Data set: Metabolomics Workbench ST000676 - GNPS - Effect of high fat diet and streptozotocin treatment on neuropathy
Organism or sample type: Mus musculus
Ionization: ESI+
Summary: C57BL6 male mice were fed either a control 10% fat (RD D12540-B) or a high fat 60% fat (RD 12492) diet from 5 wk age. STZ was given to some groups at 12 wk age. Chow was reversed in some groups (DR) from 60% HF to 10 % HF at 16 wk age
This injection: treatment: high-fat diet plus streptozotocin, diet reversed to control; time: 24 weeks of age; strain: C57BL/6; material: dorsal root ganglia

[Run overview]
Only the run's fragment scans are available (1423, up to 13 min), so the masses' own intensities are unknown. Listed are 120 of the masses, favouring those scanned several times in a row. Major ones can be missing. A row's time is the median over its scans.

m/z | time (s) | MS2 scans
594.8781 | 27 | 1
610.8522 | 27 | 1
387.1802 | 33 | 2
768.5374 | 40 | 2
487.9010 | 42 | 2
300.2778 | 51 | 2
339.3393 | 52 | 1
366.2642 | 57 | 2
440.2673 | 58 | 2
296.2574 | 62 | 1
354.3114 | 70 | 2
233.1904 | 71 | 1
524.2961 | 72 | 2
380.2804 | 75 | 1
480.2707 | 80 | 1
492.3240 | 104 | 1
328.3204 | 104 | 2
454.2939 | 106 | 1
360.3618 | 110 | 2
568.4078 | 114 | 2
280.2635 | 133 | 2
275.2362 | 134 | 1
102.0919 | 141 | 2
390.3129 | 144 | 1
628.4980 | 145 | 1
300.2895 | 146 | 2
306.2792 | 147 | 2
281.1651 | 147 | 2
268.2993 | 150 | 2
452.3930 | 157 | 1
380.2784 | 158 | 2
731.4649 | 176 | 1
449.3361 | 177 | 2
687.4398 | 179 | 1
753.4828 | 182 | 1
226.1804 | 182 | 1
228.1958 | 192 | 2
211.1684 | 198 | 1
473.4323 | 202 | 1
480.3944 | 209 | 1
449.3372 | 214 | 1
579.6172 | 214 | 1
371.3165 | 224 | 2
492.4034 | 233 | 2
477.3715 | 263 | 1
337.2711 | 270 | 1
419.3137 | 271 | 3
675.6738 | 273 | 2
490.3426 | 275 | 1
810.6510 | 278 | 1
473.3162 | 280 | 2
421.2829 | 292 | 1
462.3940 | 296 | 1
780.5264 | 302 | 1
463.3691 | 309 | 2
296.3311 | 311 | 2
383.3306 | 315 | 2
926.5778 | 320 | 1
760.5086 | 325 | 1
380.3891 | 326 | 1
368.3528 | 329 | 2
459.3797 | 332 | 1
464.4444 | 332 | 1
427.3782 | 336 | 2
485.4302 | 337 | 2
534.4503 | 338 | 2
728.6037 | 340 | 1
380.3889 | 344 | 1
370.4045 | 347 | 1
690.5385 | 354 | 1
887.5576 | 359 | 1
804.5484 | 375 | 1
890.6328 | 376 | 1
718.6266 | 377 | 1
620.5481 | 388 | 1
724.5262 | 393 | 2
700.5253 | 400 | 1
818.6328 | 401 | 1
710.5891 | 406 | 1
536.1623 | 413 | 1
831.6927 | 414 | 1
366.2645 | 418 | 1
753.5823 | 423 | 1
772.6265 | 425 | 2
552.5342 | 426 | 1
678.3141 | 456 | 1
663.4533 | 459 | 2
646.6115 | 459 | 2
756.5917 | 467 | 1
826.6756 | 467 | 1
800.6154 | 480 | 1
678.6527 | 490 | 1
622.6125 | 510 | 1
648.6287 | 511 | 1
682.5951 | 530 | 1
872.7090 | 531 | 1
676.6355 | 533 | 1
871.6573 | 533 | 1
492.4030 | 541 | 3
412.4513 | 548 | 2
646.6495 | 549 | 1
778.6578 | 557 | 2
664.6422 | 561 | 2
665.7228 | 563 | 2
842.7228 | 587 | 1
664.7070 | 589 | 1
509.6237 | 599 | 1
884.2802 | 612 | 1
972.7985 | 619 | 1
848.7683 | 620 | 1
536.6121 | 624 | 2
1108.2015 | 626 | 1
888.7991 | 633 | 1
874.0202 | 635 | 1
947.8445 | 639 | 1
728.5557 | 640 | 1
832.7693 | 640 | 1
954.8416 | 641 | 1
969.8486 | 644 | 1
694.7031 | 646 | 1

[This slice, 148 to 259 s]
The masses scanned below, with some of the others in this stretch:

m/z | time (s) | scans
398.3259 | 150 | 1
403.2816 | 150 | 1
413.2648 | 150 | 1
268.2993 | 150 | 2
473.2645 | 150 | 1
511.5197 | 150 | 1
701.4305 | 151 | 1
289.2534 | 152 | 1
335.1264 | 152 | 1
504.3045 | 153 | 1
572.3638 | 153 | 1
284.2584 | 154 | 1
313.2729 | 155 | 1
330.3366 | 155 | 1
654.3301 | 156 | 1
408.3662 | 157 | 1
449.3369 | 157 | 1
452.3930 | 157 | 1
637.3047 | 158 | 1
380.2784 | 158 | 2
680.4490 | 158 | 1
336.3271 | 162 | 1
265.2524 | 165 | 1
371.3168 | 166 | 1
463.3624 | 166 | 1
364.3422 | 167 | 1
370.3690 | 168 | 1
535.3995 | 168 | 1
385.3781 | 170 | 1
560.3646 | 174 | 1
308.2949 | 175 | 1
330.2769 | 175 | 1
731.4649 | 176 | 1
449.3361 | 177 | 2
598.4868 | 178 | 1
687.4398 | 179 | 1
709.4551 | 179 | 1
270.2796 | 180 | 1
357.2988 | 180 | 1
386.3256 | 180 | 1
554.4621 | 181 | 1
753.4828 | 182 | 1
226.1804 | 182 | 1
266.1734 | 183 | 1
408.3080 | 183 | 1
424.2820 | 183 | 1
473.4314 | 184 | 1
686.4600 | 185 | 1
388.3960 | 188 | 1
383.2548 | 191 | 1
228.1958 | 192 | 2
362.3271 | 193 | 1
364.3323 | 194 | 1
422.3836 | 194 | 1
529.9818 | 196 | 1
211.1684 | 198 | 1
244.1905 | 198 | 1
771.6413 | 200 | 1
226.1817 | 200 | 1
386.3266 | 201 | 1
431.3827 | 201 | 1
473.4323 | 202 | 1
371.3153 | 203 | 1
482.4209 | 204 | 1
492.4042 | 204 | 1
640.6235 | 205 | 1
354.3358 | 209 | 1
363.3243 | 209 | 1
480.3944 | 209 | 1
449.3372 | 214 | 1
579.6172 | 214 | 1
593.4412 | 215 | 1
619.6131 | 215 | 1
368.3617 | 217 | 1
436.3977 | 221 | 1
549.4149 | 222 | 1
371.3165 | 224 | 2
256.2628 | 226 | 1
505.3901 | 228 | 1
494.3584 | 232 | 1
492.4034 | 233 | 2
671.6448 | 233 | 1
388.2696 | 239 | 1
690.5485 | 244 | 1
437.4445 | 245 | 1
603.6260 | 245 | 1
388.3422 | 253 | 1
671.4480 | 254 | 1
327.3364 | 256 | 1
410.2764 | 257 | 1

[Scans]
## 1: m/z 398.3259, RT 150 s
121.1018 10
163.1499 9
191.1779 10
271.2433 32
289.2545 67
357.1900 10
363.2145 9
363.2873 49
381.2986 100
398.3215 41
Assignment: Ion formula probably C23H44NO4+. This scan alone may not settle the call.

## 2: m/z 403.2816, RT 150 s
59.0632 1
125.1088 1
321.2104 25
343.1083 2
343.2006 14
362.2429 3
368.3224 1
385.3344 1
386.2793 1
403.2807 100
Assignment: Ion formula C23H40NaO4+; adduct and structure open. Another ion of the same compound would help confirm this.

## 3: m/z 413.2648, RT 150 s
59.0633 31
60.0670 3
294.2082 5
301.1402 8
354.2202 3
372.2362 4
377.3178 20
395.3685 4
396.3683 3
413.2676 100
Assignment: Ion formula C24H38NaO4+; adduct and structure open. This scan alone may not settle the call.

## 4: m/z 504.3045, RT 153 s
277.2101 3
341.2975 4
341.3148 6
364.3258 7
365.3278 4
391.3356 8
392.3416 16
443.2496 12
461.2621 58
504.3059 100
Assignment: Ion formula C23H48NNaO7P+; adduct and structure open. This scan alone may not settle the call.

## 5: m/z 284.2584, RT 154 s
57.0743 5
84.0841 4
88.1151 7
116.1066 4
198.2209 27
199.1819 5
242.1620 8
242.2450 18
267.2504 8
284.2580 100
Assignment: Ion formula probably C17H34NO2+.

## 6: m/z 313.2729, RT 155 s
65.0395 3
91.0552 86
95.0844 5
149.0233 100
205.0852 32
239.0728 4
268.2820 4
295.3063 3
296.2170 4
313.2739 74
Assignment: Ion formula probably C19H37O3+. Another ion of the same compound would help confirm this.

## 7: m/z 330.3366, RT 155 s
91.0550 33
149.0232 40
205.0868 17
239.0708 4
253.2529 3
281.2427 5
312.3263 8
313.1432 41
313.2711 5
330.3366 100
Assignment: Ion formula probably C20H44NO2+.

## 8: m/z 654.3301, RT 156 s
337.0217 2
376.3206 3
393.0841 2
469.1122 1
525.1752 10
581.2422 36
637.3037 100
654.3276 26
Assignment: [M+NH4]+ of C33H50O8P2; best candidate, uncertain: CC(C)(C)c1ccc(OP2(=O)OCC3(CO2)COP(=O)(Oc2ccc(C(C)(C)C)cc2C(C)(C)C)OC3)c(C(C)(C)C)c1. Confidence 0.63.
Peak assignments: 654.3276 = precursor; 637.3037 = C33H51O8P2+; 581.2422 = C29H43O8P2+
Chance of each structure for C33H50O8P2 [M+NH4]+: CC(C)(C)c1ccc(OP2(=O)OCC3(CO2)COP(=O)(Oc2ccc(C(C)(C)C)cc2C(C)(C)C)OC3)c(C(C)(C)C)c1, p=63%; something else, p=37%

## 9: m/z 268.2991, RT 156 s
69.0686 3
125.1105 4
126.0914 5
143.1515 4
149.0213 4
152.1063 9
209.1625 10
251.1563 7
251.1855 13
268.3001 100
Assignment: Ion formula probably C18H38N+. This scan alone may not settle the call.

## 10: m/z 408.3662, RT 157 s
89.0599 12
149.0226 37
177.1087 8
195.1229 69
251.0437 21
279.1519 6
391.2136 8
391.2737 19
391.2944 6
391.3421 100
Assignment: Tentatively 2-[2-[2-(2-tetradecoxyethoxy)ethoxy]ethoxy]ethanol, CCCCCCCCCCCCCCOCCOCCOCCOCCO or a related isomer (C22H46O5, [M+NH4]+). Confidence 0.53. Likely class: Organooxygen compounds. This scan alone may not settle the call.
Peak assignments: 391.3421 = C22H47O5+; 195.1229 = C8H19O5+

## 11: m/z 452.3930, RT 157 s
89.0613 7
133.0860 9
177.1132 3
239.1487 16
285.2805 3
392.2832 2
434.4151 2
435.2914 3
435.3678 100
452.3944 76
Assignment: Tentatively CCCCCCCCCCCCCCOCCOCCOCCOCCOCCO or a related isomer (C24H50O6, [M+NH4]+). Confidence 0.63. Likely class: Organooxygen compounds.
Peak assignments: 452.3944 = precursor; 435.3678 = C24H51O6+; 239.1487 = C10H23O6+

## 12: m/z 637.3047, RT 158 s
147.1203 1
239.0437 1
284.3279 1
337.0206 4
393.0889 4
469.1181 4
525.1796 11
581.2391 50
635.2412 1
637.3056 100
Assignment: Appears at about the same time as scan 8, and together they fit one molecule, C33H50O8P2, as [M+NH4]+ there and [M+H]+ here. So this ion is probably C33H51O8P2+.

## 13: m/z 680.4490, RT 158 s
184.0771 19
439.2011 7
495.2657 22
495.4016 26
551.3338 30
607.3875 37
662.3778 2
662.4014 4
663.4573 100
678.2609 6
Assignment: Ion formula probably C34H67NO10P+. This scan alone may not settle the call.

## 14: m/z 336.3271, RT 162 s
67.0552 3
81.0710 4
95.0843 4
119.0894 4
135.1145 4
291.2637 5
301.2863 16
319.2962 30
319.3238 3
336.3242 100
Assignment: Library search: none. No confident formula. By mass alone: 81.0710 C6H9+, 67.0552 C5H7+.

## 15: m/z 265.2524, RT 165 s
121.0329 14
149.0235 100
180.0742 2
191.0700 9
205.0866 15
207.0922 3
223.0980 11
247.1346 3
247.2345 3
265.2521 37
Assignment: Ion formula probably C18H33O+. Another ion of the same compound would help confirm this. Much of the strong signal is not assigned to this ion.

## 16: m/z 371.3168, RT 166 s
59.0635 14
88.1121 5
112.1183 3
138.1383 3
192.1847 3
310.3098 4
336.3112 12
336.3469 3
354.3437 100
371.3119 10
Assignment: Ion formula probably C22H43O4+. This scan alone may not settle the call. Much of the strong signal is not assigned to this ion.

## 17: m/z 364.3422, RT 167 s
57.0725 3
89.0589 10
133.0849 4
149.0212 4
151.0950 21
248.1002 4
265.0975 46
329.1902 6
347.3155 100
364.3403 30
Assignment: Tentatively 2-[2-(2-tetradecoxyethoxy)ethoxy]ethanol, CCCCCCCCCCCCCCOCCOCCOCCO or a related isomer (C20H42O4, [M+NH4]+). Confidence 0.65. Likely class: Organooxygen compounds. This scan alone may not settle the call.
Peak assignments: 364.3403 = precursor; 347.3155 = C20H43O4+

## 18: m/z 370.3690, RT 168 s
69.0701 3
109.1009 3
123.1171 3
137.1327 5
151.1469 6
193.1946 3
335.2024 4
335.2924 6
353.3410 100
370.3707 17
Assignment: Ion C23H48NO2+, likely [M+NH4]+ of C23H44O2; structure open. Confidence 0.72.
Peak assignments: 370.3707 = precursor; 353.3410 = C23H45O2+; 137.1327 = C10H17+

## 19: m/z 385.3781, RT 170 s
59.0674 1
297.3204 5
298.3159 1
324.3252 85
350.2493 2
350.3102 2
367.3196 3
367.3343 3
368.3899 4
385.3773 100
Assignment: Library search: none. Candidate ion formulas, none certain: C23H49N2O2+, score 0.82. The first would be C23H48N2O2 as [M+H]+.

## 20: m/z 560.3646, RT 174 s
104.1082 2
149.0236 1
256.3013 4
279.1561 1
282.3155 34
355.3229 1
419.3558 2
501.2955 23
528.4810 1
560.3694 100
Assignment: Ion formula probably C27H56NNaO7P+. Confidence 0.53.
Peak assignments: 560.3694 = precursor; 501.2955 = C24H47NaO7P+; 282.3155 = C19H40N+; 256.3013 = C17H38N+; 104.1082 = C5H14NO+

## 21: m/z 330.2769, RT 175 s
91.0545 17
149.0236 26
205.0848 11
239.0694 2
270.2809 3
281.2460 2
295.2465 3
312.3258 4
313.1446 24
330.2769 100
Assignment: Ion formula C20H37NNaO+; adduct and structure open. Another ion of the same compound would help confirm this.

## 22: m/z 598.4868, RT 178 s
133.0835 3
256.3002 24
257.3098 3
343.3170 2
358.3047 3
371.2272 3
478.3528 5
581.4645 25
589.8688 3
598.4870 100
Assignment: Ion formula C31H68NO9+; adduct and structure open. Confidence 0.95. Likely class: Organooxygen compounds. This scan alone may not settle the call.
Peak assignments: 598.4870 = precursor; 581.4645 = C31H65O9+; 371.2272 = C16H35O9+; 256.3002 = C17H38N+

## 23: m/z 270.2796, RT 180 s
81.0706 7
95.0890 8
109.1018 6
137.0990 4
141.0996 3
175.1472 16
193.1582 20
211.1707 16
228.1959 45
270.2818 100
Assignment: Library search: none. No confident formula.

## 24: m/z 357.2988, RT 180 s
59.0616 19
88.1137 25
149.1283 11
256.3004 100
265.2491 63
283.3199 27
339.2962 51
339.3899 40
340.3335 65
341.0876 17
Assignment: Ion formula probably C21H41O4+.

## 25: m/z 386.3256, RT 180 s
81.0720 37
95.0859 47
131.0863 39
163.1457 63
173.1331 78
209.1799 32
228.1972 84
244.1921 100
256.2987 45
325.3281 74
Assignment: Ion formula probably C22H44NO4+. This scan alone may not settle the call.

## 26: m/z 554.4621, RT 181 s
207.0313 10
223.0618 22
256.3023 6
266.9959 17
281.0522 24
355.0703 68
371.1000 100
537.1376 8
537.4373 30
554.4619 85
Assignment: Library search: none. No confident formula. Mass differences fit NH3 to 537.4373.

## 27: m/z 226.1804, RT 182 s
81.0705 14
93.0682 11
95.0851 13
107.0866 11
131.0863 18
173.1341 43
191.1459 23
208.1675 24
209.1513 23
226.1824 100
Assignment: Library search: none. No confident formula. By mass alone: 107.0866 C8H11+, 95.0851 C7H11+, 81.0705 C6H9+.

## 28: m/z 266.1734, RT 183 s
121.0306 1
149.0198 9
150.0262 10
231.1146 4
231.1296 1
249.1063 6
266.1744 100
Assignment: Ion formula C13H25NNaO3+; adduct and structure open. Another ion of the same compound would help confirm this.

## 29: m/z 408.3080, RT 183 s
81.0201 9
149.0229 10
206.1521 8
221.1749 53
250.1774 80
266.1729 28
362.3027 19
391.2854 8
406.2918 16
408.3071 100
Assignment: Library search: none. Candidate ion formulas, none certain: C22H43NNaO4+, score 0.09. Mass differences fit CH2O2 to 362.3027.

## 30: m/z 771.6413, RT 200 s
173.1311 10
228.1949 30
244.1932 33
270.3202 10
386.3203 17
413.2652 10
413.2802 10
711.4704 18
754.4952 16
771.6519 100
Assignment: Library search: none. No confident formula.

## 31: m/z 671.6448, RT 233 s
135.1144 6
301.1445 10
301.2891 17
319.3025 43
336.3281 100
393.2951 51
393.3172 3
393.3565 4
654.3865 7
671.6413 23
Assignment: A weak lead: FA 22:2 amide, C22H41NO, [2M+H]+. Another ion of the same compound would help confirm this. Confidence 0.66.
Peak assignments: 671.6413 = precursor; 336.3281 = C22H42NO+; 301.2891 = C22H37+

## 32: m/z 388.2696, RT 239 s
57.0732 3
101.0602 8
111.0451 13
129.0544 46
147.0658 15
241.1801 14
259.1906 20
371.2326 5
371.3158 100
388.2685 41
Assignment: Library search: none. No confident formula. By mass alone: 111.0451 C6H7O2+, 101.0602 C5H9O2+.

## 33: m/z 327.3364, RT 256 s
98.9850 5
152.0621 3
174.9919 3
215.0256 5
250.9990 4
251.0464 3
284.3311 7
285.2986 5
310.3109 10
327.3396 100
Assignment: Ion formula probably C20H43N2O+.

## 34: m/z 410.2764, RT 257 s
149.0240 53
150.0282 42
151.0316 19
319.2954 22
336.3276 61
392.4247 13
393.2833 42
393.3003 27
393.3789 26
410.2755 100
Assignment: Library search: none. No confident formula.

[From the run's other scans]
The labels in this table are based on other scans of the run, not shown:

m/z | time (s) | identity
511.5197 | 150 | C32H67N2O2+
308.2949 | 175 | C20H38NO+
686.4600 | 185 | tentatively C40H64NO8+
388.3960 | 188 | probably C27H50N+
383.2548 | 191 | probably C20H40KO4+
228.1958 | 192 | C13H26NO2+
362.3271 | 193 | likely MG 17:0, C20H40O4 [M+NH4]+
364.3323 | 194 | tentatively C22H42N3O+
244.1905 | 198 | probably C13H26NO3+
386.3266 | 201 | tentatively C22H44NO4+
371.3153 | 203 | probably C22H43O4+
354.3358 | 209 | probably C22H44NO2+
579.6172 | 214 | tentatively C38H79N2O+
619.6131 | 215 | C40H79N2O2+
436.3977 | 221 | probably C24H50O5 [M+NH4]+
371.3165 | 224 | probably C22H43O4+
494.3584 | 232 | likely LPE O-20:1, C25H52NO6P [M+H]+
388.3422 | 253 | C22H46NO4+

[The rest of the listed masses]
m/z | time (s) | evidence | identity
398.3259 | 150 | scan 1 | tentatively C23H44NO4+
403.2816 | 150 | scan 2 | probably C23H40NaO4+
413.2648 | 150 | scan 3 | probably C24H38NaO4+
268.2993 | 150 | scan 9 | tentatively C18H38N+
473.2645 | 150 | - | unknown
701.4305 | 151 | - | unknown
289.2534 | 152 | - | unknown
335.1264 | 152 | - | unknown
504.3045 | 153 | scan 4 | probably C23H48NNaO7P+
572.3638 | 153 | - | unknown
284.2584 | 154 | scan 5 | tentatively C17H34NO2+
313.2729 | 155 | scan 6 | tentatively C19H37O3+
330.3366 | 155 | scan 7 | tentatively C20H44NO2+
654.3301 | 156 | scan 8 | tentatively CC(C)(C)c1ccc(OP2(=O)OCC3(CO2)COP(=O)(Oc2ccc(C(C)(C)C)cc2C(C)(C)C)OC3)c(C(C)(C)C)c1, C33H50O8P2 [M+NH4]+, usually a lab contaminant
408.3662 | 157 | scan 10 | tentatively 2-[2-[2-(2-tetradecoxyethoxy)ethoxy]ethoxy]ethanol or an isomer, C22H46O5 [M+NH4]+, usually a lab contaminant
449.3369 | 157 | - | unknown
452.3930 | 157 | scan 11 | tentatively CCCCCCCCCCCCCCOCCOCCOCCOCCOCCO or an isomer, C24H50O6 [M+NH4]+, usually a lab contaminant
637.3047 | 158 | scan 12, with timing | probably [M+H]+ of the molecule that gives 654.3301 (C33H50O8P2), usually a lab contaminant
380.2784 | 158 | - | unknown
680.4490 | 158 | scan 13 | tentatively C34H67NO10P+
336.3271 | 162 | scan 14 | unknown
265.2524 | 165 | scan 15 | tentatively C18H33O+ (the spectrum may be mixed)
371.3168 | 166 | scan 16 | tentatively C22H43O4+ (the spectrum may be mixed)
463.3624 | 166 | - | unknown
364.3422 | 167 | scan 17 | tentatively 2-[2-(2-tetradecoxyethoxy)ethoxy]ethanol or an isomer, C20H42O4 [M+NH4]+, usually a lab contaminant
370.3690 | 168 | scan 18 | probably C23H44O2 [M+NH4]+
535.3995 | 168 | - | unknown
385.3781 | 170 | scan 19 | unknown
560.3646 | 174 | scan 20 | tentatively C27H56NNaO7P+
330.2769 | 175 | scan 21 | probably C20H37NNaO+
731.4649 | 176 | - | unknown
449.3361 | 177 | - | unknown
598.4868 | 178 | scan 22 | probably C31H68NO9+
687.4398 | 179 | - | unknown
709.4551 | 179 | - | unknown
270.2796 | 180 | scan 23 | unknown
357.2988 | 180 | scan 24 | tentatively C21H41O4+
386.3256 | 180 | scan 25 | tentatively C22H44NO4+
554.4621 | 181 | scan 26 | unknown
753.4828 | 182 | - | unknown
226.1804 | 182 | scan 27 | unknown
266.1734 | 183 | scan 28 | probably C13H25NNaO3+
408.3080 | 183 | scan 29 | unknown
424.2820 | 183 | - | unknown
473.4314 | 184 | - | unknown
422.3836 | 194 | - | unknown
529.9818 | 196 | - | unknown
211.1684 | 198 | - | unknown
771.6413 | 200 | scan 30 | unknown
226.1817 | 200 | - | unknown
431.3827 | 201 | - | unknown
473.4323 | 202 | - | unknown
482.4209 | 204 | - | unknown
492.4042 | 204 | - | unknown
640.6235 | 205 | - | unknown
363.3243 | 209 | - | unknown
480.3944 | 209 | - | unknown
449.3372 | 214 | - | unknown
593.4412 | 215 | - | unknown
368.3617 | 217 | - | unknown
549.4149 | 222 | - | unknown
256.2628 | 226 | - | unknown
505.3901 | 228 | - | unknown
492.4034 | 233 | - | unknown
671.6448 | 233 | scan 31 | tentatively FA 22:2 amide, C22H41NO [2M+H]+, usually a lab contaminant
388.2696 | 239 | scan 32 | unknown
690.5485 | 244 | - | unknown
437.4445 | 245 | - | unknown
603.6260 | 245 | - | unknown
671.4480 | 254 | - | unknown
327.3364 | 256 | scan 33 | tentatively C20H43N2O+
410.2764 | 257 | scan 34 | unknown

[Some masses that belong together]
- At 156 s, 2 masses probably come from one molecule, tentatively CC(C)(C)c1ccc(OP2(=O)OCC3(CO2)COP(=O)(Oc2ccc(C(C)(C)C)cc2C(C)(C)C)OC3)c(C(C)(C)C)c1 (C33H50O8P2), usually a lab contaminant: 654.3301 [M+NH4]+ and 637.3047 [M+H]+.